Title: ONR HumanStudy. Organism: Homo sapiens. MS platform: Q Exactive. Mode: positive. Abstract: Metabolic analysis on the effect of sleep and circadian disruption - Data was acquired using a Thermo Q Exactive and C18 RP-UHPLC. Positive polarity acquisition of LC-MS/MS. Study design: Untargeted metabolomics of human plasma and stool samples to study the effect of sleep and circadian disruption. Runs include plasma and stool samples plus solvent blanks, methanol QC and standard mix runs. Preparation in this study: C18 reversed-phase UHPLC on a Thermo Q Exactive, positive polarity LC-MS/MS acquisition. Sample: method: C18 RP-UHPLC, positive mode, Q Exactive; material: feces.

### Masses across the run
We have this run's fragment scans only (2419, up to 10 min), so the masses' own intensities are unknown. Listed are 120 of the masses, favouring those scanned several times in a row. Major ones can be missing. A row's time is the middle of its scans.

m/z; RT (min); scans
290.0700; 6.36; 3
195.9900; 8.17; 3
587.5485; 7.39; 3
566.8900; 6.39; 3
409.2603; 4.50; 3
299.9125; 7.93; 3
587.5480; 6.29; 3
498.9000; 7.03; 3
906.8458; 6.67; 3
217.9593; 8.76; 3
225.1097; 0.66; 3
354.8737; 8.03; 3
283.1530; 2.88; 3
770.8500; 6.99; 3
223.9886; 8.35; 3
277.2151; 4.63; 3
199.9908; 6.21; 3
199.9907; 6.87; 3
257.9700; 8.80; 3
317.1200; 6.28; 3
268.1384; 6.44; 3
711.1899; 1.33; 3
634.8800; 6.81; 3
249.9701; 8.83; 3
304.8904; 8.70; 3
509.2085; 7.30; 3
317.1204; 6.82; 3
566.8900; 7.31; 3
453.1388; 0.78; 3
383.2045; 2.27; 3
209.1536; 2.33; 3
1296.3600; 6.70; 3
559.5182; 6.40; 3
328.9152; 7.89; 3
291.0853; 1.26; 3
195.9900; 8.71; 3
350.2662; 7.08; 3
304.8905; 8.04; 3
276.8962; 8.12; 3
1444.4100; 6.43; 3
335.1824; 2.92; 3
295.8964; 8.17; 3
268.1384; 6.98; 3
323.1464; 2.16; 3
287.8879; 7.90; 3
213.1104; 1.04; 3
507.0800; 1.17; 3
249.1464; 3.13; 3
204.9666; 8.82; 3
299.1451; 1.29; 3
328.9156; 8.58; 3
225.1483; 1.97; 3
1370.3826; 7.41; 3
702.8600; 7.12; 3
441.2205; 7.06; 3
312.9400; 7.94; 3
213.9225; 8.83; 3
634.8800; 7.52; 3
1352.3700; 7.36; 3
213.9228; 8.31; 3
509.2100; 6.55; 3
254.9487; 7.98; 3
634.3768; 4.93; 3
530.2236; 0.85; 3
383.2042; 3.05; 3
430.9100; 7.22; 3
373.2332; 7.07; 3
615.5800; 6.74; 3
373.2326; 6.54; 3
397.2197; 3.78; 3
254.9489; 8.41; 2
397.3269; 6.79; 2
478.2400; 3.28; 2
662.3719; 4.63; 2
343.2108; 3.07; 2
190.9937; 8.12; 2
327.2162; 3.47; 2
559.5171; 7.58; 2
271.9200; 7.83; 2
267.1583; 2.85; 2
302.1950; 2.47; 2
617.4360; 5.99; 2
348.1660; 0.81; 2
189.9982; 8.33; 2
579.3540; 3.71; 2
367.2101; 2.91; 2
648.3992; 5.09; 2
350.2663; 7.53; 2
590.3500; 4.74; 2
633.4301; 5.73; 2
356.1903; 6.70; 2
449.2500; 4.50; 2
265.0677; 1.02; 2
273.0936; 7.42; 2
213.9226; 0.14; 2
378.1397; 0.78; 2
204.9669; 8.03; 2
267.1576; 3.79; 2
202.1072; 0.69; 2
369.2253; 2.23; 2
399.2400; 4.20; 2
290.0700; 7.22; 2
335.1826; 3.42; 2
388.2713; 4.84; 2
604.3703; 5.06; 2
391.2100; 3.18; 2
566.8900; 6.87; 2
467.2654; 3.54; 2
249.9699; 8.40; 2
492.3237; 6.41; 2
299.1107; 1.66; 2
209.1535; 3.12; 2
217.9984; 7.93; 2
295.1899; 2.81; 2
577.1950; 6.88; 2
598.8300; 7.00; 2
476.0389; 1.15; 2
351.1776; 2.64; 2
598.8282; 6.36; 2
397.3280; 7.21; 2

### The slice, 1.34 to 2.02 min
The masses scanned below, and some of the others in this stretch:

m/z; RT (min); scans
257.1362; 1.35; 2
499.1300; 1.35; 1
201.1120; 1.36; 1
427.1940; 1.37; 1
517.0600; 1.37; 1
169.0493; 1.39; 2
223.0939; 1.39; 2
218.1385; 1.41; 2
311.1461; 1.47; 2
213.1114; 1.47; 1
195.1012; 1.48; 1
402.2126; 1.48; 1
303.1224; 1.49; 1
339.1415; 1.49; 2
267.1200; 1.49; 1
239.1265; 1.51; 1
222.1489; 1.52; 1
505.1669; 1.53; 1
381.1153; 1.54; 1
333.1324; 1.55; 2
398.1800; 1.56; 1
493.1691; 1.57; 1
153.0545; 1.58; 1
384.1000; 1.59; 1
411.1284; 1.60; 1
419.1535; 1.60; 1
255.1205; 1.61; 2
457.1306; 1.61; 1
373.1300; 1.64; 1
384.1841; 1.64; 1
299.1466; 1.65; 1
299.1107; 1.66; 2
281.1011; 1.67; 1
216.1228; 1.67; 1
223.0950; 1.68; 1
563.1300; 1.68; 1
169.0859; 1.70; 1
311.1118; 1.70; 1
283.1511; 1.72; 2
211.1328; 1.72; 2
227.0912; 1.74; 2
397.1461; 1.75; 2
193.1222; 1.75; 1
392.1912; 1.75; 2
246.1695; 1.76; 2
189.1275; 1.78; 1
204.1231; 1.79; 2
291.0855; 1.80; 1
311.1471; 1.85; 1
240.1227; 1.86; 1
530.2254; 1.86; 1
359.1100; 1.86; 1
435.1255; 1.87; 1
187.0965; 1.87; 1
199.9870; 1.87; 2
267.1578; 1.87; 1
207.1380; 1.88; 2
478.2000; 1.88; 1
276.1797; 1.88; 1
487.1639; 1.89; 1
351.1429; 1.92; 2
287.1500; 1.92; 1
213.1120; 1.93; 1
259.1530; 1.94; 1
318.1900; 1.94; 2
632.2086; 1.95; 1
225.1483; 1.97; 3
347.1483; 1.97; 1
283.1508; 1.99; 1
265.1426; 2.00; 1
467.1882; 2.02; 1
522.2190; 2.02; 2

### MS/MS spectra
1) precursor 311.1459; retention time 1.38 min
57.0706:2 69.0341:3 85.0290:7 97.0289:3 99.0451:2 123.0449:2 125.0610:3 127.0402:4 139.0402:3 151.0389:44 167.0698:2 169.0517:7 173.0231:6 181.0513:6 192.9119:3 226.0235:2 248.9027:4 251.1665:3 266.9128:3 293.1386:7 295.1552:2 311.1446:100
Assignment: Ion formula probably C14H24NaO6+.
Peak formulas, by exact mass:
  57.0706 C4H9+
  69.0341 C4H5O+
  85.0290 C4H5O2+
  97.0289 C5H5O2+
  99.0451 C5H7O2+
  123.0449 C7H7O2+
  151.0389 C8H7O3+
  167.0698 C9H11O3+
  311.1446 precursor

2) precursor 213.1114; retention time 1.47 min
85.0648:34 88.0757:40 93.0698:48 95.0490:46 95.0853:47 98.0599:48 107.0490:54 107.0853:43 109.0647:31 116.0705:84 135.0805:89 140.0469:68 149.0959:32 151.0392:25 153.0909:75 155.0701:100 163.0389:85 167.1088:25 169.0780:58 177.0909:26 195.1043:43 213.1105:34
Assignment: Ion formula C11H17O4+; adduct and structure open. A better scan would help confirm this.
Peak formulas, by exact mass:
  85.0648 C5H9O+
  93.0698 C7H9+
  95.0490 C6H7O+
  95.0853 C7H11+
  107.0490 C7H7O+
  107.0853 C8H11+
  109.0647 C7H9O+
  135.0805 C9H11O+
  140.0469 C7H8O3+•
  149.0959 C10H13O+
  151.0392 C8H7O3+
  153.0909 C9H13O2+
  155.0701 C8H11O3+
  177.0909 C11H13O2+
  213.1105 precursor

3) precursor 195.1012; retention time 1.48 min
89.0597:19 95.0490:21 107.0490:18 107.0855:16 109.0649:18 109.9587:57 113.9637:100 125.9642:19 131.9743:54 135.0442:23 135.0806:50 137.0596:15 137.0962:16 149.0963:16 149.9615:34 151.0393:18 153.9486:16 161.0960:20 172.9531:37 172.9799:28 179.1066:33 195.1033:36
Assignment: Ion C11H15O3+, likely [M+H]+ of C11H14O3; structure open. Much of the strong signal is not assigned to this ion.

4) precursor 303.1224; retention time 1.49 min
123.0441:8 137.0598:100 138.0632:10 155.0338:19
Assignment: Ion C17H19O5+, likely [M+H]+ of C17H18O5; structure open. A better scan would help confirm this.
Peak formulas, by exact mass:
  123.0441 C7H7O2+
  137.0598 C8H9O2+
  155.0338 C7H7O4+

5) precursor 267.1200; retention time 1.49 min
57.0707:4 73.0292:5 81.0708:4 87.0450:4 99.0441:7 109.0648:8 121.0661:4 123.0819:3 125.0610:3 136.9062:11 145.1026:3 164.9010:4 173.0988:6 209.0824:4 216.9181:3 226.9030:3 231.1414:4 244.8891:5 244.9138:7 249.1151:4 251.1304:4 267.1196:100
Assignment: Ion formula probably C12H20NaO5+. This spectrum alone may not be enough to confirm it.

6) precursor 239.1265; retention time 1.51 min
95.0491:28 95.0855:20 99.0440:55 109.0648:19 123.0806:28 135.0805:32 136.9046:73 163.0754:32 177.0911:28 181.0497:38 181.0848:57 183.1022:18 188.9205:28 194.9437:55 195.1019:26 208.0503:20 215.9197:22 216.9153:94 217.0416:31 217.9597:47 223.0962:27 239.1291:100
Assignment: Ion formula probably C13H19O4+. This spectrum alone may not be enough to confirm it.

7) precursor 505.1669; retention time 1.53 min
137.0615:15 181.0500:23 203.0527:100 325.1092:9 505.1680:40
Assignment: Tentatively Hovetrichoside A, COc1cc(C(CO)C(OC2OC(CO)C(O)C(O)C2O)c2ccc(O)c(OC)c2)ccc1O or a related isomer (C23H30O11, [M+Na]+). Class: Stilbenes.
Peak formulas, by exact mass:
  181.0500 C9H9O4+
  203.0527 C6H12NaO6+
  325.1092 C10H22NaO10+
  505.1680 precursor

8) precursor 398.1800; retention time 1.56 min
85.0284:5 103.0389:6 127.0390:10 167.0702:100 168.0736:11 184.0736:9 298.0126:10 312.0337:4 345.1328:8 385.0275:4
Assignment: Ion C19H28NO8+, likely [M+NH4]+ of C19H24O8; structure open.
Possible structures for C19H24O8 [M+NH4]+ (probability):
  1,2-bis(4-hydroxy-3,5-dimethoxyphenyl)propane-1,3-diol, COc1cc(C(O)C(CO)c2cc(OC)c(O)c(OC)c2)cc(OC)c1O (0.15)
  COc1cc(CO)ccc1OC(CO)C(O)c1cc(OC)c(O)c(OC)c1 (0.04)
  not listed (0.81)
Peak formulas, by exact mass:
  85.0284 C4H5O2+
  103.0389 C4H7O3+
  127.0390 C6H7O3+
  167.0702 C9H11O3+
  345.1328 C19H21O6+

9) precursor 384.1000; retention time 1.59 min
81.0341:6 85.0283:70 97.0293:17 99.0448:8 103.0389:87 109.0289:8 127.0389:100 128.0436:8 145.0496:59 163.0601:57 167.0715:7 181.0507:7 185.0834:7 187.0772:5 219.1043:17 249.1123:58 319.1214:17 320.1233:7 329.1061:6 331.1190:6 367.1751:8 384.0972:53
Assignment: Fragments with one fitting formula: 109.0289 C6H5O2+, 103.0389 C4H7O3+, 99.0448 C5H7O2+, 97.0293 C5H5O2+, 85.0283 C4H5O2+, 81.0341 C5H5O+. No confident formula. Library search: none.

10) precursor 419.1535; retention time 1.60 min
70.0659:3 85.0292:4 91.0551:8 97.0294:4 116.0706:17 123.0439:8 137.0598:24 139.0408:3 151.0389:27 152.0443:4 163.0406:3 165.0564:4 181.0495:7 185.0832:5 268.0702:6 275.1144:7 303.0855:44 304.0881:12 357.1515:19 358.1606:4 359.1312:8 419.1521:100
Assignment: Ion formula probably C16H28NaO11+.
Peak formulas, by exact mass:
  85.0292 C4H5O2+
  91.0551 C7H7+
  97.0294 C5H5O2+
  123.0439 C7H7O2+
  137.0598 C8H9O2+
  151.0389 C8H7O3+
  181.0495 C9H9O4+
  275.1144 C12H19O7+
  357.1515 C15H26NaO8+
  359.1312 C14H24NaO9+
  419.1521 precursor

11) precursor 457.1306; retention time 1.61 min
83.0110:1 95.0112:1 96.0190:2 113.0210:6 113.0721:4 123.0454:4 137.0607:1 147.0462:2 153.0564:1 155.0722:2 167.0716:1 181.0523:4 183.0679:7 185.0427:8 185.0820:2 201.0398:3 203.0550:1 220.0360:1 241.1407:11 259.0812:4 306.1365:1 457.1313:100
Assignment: Ion formula probably C18H26NaO12+.
Peak formulas, by exact mass:
  83.0110 C2H4NaO2+
  95.0112 C3H4NaO2+
  113.0210 C3H6NaO3+
  137.0607 C8H9O2+
  185.0427 C6H10NaO5+
  185.0820 C9H13O4+
  201.0398 C8H9O6+
  203.0550 C8H11O6+
  220.0360 C11H8O5+•
  241.1407 C11H22NaO4+
  259.0812 C11H15O7+
  457.1313 precursor

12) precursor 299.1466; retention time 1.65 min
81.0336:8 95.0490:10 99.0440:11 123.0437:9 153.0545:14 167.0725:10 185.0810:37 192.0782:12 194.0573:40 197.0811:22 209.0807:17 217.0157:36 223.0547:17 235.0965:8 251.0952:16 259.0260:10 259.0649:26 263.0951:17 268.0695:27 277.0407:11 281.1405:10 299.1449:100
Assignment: No confident formula. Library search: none.

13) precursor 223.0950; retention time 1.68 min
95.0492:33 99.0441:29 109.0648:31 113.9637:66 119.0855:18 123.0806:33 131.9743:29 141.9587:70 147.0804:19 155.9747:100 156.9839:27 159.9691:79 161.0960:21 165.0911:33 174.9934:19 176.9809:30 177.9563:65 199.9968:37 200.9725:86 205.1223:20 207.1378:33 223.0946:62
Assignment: Ion formula probably C10H16NaO4+. Much of the strong signal is not assigned to this ion.

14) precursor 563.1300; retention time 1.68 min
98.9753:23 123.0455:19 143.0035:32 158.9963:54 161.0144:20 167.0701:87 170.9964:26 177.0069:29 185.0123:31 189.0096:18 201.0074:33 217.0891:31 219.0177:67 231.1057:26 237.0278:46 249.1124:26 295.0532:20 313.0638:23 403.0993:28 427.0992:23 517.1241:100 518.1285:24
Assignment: Neutral losses: CH2O2 to 517.1241. No confident formula. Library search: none.

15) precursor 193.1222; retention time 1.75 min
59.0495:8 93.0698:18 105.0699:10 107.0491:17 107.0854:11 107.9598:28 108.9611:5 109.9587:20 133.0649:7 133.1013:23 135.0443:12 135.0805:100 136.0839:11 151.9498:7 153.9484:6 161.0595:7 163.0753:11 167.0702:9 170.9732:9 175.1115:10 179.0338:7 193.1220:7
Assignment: Ion C12H17O2+, likely [M+H]+ of C12H16O2; structure open.
Peak formulas, by exact mass:
  59.0495 C3H7O+
  93.0698 C7H9+
  105.0699 C8H9+
  107.0491 C7H7O+
  107.0854 C8H11+
  133.0649 C9H9O+
  133.1013 C10H13+
  135.0443 C8H7O2+
  135.0805 C9H11O+
  163.0753 C10H11O2+
  175.1115 C12H15O+
  193.1220 precursor

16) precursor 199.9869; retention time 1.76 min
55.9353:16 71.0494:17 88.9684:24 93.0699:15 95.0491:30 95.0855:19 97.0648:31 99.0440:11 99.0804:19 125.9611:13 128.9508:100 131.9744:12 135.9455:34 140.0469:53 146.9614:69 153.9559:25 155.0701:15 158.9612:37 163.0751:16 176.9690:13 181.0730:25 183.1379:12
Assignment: Probably not a sample metabolite as such: iron adduct ion, FeC5H8N2O3+.

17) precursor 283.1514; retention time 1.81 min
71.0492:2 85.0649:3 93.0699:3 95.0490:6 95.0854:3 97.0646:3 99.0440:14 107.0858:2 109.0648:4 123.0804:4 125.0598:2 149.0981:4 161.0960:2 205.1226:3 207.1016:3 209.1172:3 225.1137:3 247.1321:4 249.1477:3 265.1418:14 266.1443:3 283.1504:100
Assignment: Ion C13H24NaO5+, likely [M+Na]+ of C13H24O5; structure open. A better scan would help confirm this.
Peak formulas, by exact mass:
  71.0492 C4H7O+
  85.0649 C5H9O+
  93.0699 C7H9+
  95.0490 C6H7O+
  95.0854 C7H11+
  97.0646 C6H9O+
  99.0440 C5H7O2+
  107.0858 C8H11+
  109.0648 C7H9O+
  125.0598 C7H9O2+
  161.0960 C11H13O+
  205.1226 C13H17O2+
  209.1172 C12H17O3+
  265.1418 C13H22NaO4+
  283.1504 precursor

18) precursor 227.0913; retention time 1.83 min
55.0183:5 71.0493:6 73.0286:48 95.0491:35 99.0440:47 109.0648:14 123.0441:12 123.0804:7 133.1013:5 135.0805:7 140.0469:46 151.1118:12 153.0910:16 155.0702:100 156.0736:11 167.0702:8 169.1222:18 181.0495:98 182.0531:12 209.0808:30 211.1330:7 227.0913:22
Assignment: Tentatively COc1cc(C(=O)CCO)cc(OC)c1O or a related isomer (C11H14O5, [M+H]+). Class: Organooxygen compounds.
Possible structures for C11H14O5 [M+H]+ (probability):
  COc1cc(C(=O)CCO)cc(OC)c1O (0.26)
  COc1cc(C(=O)CCO)cc(CO)c1O (0.03)
  not listed (0.71)
Peak formulas, by exact mass:
  55.0183 C3H3O+
  71.0493 C4H7O+
  73.0286 C3H5O2+
  95.0491 C6H7O+
  99.0440 C5H7O2+
  109.0648 C7H9O+
  123.0441 C7H7O2+
  135.0805 C9H11O+
  140.0469 C7H8O3+•
  153.0910 C9H13O2+
  155.0702 C8H11O3+
  167.0702 C9H11O3+
  181.0495 C9H9O4+
  209.0808 C11H13O4+
  227.0913 precursor

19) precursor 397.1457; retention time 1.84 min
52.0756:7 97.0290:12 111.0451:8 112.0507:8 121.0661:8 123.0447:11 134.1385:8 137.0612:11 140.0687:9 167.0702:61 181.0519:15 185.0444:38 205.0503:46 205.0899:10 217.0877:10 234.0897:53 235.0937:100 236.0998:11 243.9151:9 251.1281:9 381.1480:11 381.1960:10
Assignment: Neutral losses: C6H10O5 to 235.0937. Fragments with one fitting formula: 123.0447 C7H7O2+, 111.0451 C6H7O2+, 97.0290 C5H5O2+. No confident formula. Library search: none.

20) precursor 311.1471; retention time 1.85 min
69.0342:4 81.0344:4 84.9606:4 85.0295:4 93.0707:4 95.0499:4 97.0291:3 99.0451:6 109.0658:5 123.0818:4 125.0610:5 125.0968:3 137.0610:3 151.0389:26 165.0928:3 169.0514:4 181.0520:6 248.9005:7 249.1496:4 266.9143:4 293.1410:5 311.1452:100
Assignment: Fragments with one fitting formula: 109.0658 C7H9O+, 99.0451 C5H7O2+, 97.0291 C5H5O2+, 95.0499 C6H7O+, 93.0707 C7H9+, 85.0295 C4H5O2+, 81.0344 C5H5O+, 69.0342 C4H5O+. No confident formula. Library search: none.

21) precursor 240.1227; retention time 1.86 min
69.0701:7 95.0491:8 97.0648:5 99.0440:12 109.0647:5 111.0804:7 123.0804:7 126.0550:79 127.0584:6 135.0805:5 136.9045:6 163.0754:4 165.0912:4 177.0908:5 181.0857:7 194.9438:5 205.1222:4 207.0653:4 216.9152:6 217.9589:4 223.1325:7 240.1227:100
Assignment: Ion formula probably C12H18NO4+.
Peak formulas, by exact mass:
  69.0701 C5H9+
  95.0491 C6H7O+
  97.0648 C6H9O+
  99.0440 C5H7O2+
  109.0647 C7H9O+
  111.0804 C7H11O+
  126.0550 C6H8NO2+
  135.0805 C9H11O+
  163.0754 C10H11O2+
  165.0912 C10H13O2+
  177.0908 C11H13O2+
  181.0857 C10H13O3+
  240.1227 precursor

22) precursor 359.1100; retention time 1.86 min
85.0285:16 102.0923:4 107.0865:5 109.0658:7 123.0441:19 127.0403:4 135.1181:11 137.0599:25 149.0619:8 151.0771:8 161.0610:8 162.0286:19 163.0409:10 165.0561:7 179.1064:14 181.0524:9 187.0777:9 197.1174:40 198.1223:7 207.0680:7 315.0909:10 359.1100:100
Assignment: Ion formula probably C19H19O7+. A better scan would help confirm this.

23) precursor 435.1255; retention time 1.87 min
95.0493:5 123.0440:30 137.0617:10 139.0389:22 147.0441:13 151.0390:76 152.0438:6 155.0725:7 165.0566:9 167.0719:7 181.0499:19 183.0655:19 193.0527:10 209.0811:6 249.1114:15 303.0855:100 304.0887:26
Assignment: Ion C21H23O10+, likely [M+H]+ of C21H22O10; structure open.
Possible structures for C21H22O10 [M+H]+ (probability):
  OCC1OC2(Cc3c(cc(O)c4c3OC(c3ccc(O)c(O)c3)C(O)C4)O2)C(O)C1O (0.10)
  Oc1ccc(C2Oc3c(c(O)cc4c3CC3(OCC(O)C(O)C3O)O4)CC2O)cc1O (0.08)
  not listed (0.82)
Peak formulas, by exact mass:
  95.0493 C6H7O+
  123.0440 C7H7O2+
  139.0389 C7H7O3+
  147.0441 C9H7O2+
  151.0390 C8H7O3+
  181.0499 C9H9O4+
  183.0655 C9H11O4+
  209.0811 C11H13O4+
  249.1114 C14H17O4+
  303.0855 C16H15O6+

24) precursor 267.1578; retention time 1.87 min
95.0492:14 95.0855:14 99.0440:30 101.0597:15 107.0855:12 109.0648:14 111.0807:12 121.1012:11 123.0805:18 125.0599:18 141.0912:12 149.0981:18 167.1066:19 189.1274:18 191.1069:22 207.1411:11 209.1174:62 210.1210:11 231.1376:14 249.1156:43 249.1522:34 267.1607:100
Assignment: Ion formula probably C15H23O4+. A better scan would help confirm this.
Peak formulas, by exact mass:
  95.0492 C6H7O+
  95.0855 C7H11+
  99.0440 C5H7O2+
  101.0597 C5H9O2+
  107.0855 C8H11+
  109.0648 C7H9O+
  111.0807 C7H11O+
  125.0599 C7H9O2+
  141.0912 C8H13O2+
  167.1066 C10H15O2+
  189.1274 C13H17O+
  191.1069 C12H15O2+
  209.1174 C12H17O3+
  231.1376 C15H19O2+
  267.1607 precursor

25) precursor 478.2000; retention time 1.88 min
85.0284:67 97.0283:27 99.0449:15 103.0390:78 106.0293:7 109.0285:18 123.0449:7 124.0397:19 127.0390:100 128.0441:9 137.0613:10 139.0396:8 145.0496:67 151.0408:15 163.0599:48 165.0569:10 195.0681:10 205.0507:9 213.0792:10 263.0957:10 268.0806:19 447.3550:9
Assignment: Fragments with one fitting formula: 139.0396 C7H7O3+, 124.0397 C6H6NO2+, 123.0449 C7H7O2+, 103.0390 C4H7O3+, 99.0449 C5H7O2+, 85.0284 C4H5O2+. No confident formula. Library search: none.

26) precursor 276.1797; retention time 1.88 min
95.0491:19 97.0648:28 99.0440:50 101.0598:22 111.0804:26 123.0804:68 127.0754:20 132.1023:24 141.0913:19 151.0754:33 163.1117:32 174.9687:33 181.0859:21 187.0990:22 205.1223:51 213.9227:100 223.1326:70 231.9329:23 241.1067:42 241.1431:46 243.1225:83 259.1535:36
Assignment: Ion formula C13H26NO5+; adduct and structure open.
Peak formulas, by exact mass:
  95.0491 C6H7O+
  97.0648 C6H9O+
  99.0440 C5H7O2+
  101.0598 C5H9O2+
  111.0804 C7H11O+
  127.0754 C7H11O2+
  141.0913 C8H13O2+
  151.0754 C9H11O2+
  163.1117 C11H15O+
  181.0859 C10H13O3+
  205.1223 C13H17O2+
  223.1326 C13H19O3+
  241.1431 C13H21O4+
  259.1535 C13H23O5+

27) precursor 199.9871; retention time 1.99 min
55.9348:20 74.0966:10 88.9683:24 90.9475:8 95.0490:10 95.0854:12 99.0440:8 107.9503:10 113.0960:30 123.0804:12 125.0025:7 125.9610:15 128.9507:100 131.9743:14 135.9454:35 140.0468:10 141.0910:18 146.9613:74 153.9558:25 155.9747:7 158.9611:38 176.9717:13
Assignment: Reads as inorganic or metal-containing ion.

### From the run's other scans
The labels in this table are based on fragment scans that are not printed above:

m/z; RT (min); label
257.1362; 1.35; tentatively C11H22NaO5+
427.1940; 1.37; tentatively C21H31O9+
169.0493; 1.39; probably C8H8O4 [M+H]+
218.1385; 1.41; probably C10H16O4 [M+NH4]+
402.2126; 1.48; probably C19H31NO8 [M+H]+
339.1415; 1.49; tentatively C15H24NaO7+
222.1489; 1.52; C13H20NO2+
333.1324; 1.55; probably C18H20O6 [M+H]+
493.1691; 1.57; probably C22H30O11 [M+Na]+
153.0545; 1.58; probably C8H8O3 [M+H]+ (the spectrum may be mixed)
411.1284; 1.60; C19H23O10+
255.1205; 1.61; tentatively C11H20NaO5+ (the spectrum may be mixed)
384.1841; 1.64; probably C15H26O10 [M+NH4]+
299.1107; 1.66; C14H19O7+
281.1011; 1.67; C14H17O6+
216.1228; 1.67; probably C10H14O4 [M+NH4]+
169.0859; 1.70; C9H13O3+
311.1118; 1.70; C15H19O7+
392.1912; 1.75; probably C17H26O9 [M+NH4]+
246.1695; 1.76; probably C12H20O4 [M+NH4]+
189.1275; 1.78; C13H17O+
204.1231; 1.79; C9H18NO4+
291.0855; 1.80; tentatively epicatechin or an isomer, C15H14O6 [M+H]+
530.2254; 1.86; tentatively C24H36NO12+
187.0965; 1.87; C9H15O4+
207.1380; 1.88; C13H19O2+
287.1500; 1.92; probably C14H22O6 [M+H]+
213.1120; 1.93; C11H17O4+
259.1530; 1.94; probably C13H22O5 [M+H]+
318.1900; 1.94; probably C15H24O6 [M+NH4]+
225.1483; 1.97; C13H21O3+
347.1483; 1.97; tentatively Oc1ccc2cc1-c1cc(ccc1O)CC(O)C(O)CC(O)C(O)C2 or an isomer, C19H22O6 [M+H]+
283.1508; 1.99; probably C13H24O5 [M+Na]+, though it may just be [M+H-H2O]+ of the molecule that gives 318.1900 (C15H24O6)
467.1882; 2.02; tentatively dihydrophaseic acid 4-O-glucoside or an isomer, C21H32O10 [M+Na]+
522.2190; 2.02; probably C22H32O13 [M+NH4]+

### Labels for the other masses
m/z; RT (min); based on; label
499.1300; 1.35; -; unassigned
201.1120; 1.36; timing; probably [M+H]+ of the molecule that gives 218.1385 (C10H16O4)
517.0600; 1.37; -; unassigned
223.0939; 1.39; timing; probably [M+Na]+ of the molecule that gives 218.1385 (C10H16O4)
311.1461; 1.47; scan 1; tentatively C14H24NaO6+
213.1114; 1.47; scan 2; probably C11H17O4+
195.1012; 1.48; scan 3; probably C11H14O3 [M+H]+ (the spectrum may be mixed)
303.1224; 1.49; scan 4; probably C17H18O5 [M+H]+
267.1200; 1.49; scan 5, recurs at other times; tentatively C12H20NaO5+ (perhaps background, or a peak's tail)
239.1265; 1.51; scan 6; tentatively C13H19O4+
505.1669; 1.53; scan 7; tentatively Hovetrichoside A or an isomer, C23H30O11 [M+Na]+
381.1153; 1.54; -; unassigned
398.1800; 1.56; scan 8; probably C19H24O8 [M+NH4]+
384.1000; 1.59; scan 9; unassigned
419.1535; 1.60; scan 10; tentatively C16H28NaO11+
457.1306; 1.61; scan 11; tentatively C18H26NaO12+
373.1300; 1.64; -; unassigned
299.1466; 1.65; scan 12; unassigned
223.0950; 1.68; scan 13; tentatively C10H16NaO4+ (the spectrum may be mixed)
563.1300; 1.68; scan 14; unassigned
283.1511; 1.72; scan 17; probably C13H24O5 [M+Na]+
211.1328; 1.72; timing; probably [M+H-H2O]+ of the molecule that gives 246.1695 (C12H20O4)
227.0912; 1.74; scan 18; tentatively COc1cc(C(=O)CCO)cc(OC)c1O or an isomer, C11H14O5 [M+H]+
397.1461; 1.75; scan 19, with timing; probably [M+Na]+ of the molecule that gives 392.1912 (C17H26O9)
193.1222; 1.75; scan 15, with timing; probably [M+H-2H2O]+ of the molecule that gives 246.1695 (C12H20O4)
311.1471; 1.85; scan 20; unassigned
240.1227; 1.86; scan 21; tentatively C12H18NO4+
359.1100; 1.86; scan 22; tentatively C19H19O7+
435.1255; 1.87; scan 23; probably C21H22O10 [M+H]+
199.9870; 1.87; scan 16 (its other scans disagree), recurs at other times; probably an iron adduct ion (perhaps background, or a peak's tail)
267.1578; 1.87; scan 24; tentatively C15H23O4+
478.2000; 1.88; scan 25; unassigned
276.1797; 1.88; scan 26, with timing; probably [M+NH4]+ of the molecule that gives 259.1530 (C13H22O5)
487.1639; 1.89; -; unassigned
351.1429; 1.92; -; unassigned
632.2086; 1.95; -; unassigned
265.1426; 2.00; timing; probably [M+H-2H2O]+ of the molecule that gives 318.1900 (C15H24O6)

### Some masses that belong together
- At 1.41 min, 3 masses probably come from one molecule, C10H16O4: 218.1385 [M+NH4]+, 201.1120 [M+H]+ and 223.0939 [M+Na]+.
- At 1.75 min, 2 masses probably come from one molecule, C17H26O9: 392.1912 [M+NH4]+ and 397.1461 [M+Na]+.
- At 1.76 min, 3 masses probably come from one molecule, C12H20O4: 246.1695 [M+NH4]+, 211.1328 [M+H-H2O]+ and 193.1222 [M+H-2H2O]+.
- At 1.94 min, 2 masses probably come from one molecule, C13H22O5: 259.1530 [M+H]+ and 276.1797 [M+NH4]+.
- At 1.94 min, 2 masses probably come from one molecule, C15H24O6: 318.1900 [M+NH4]+ and 265.1426 [M+H-2H2O]+.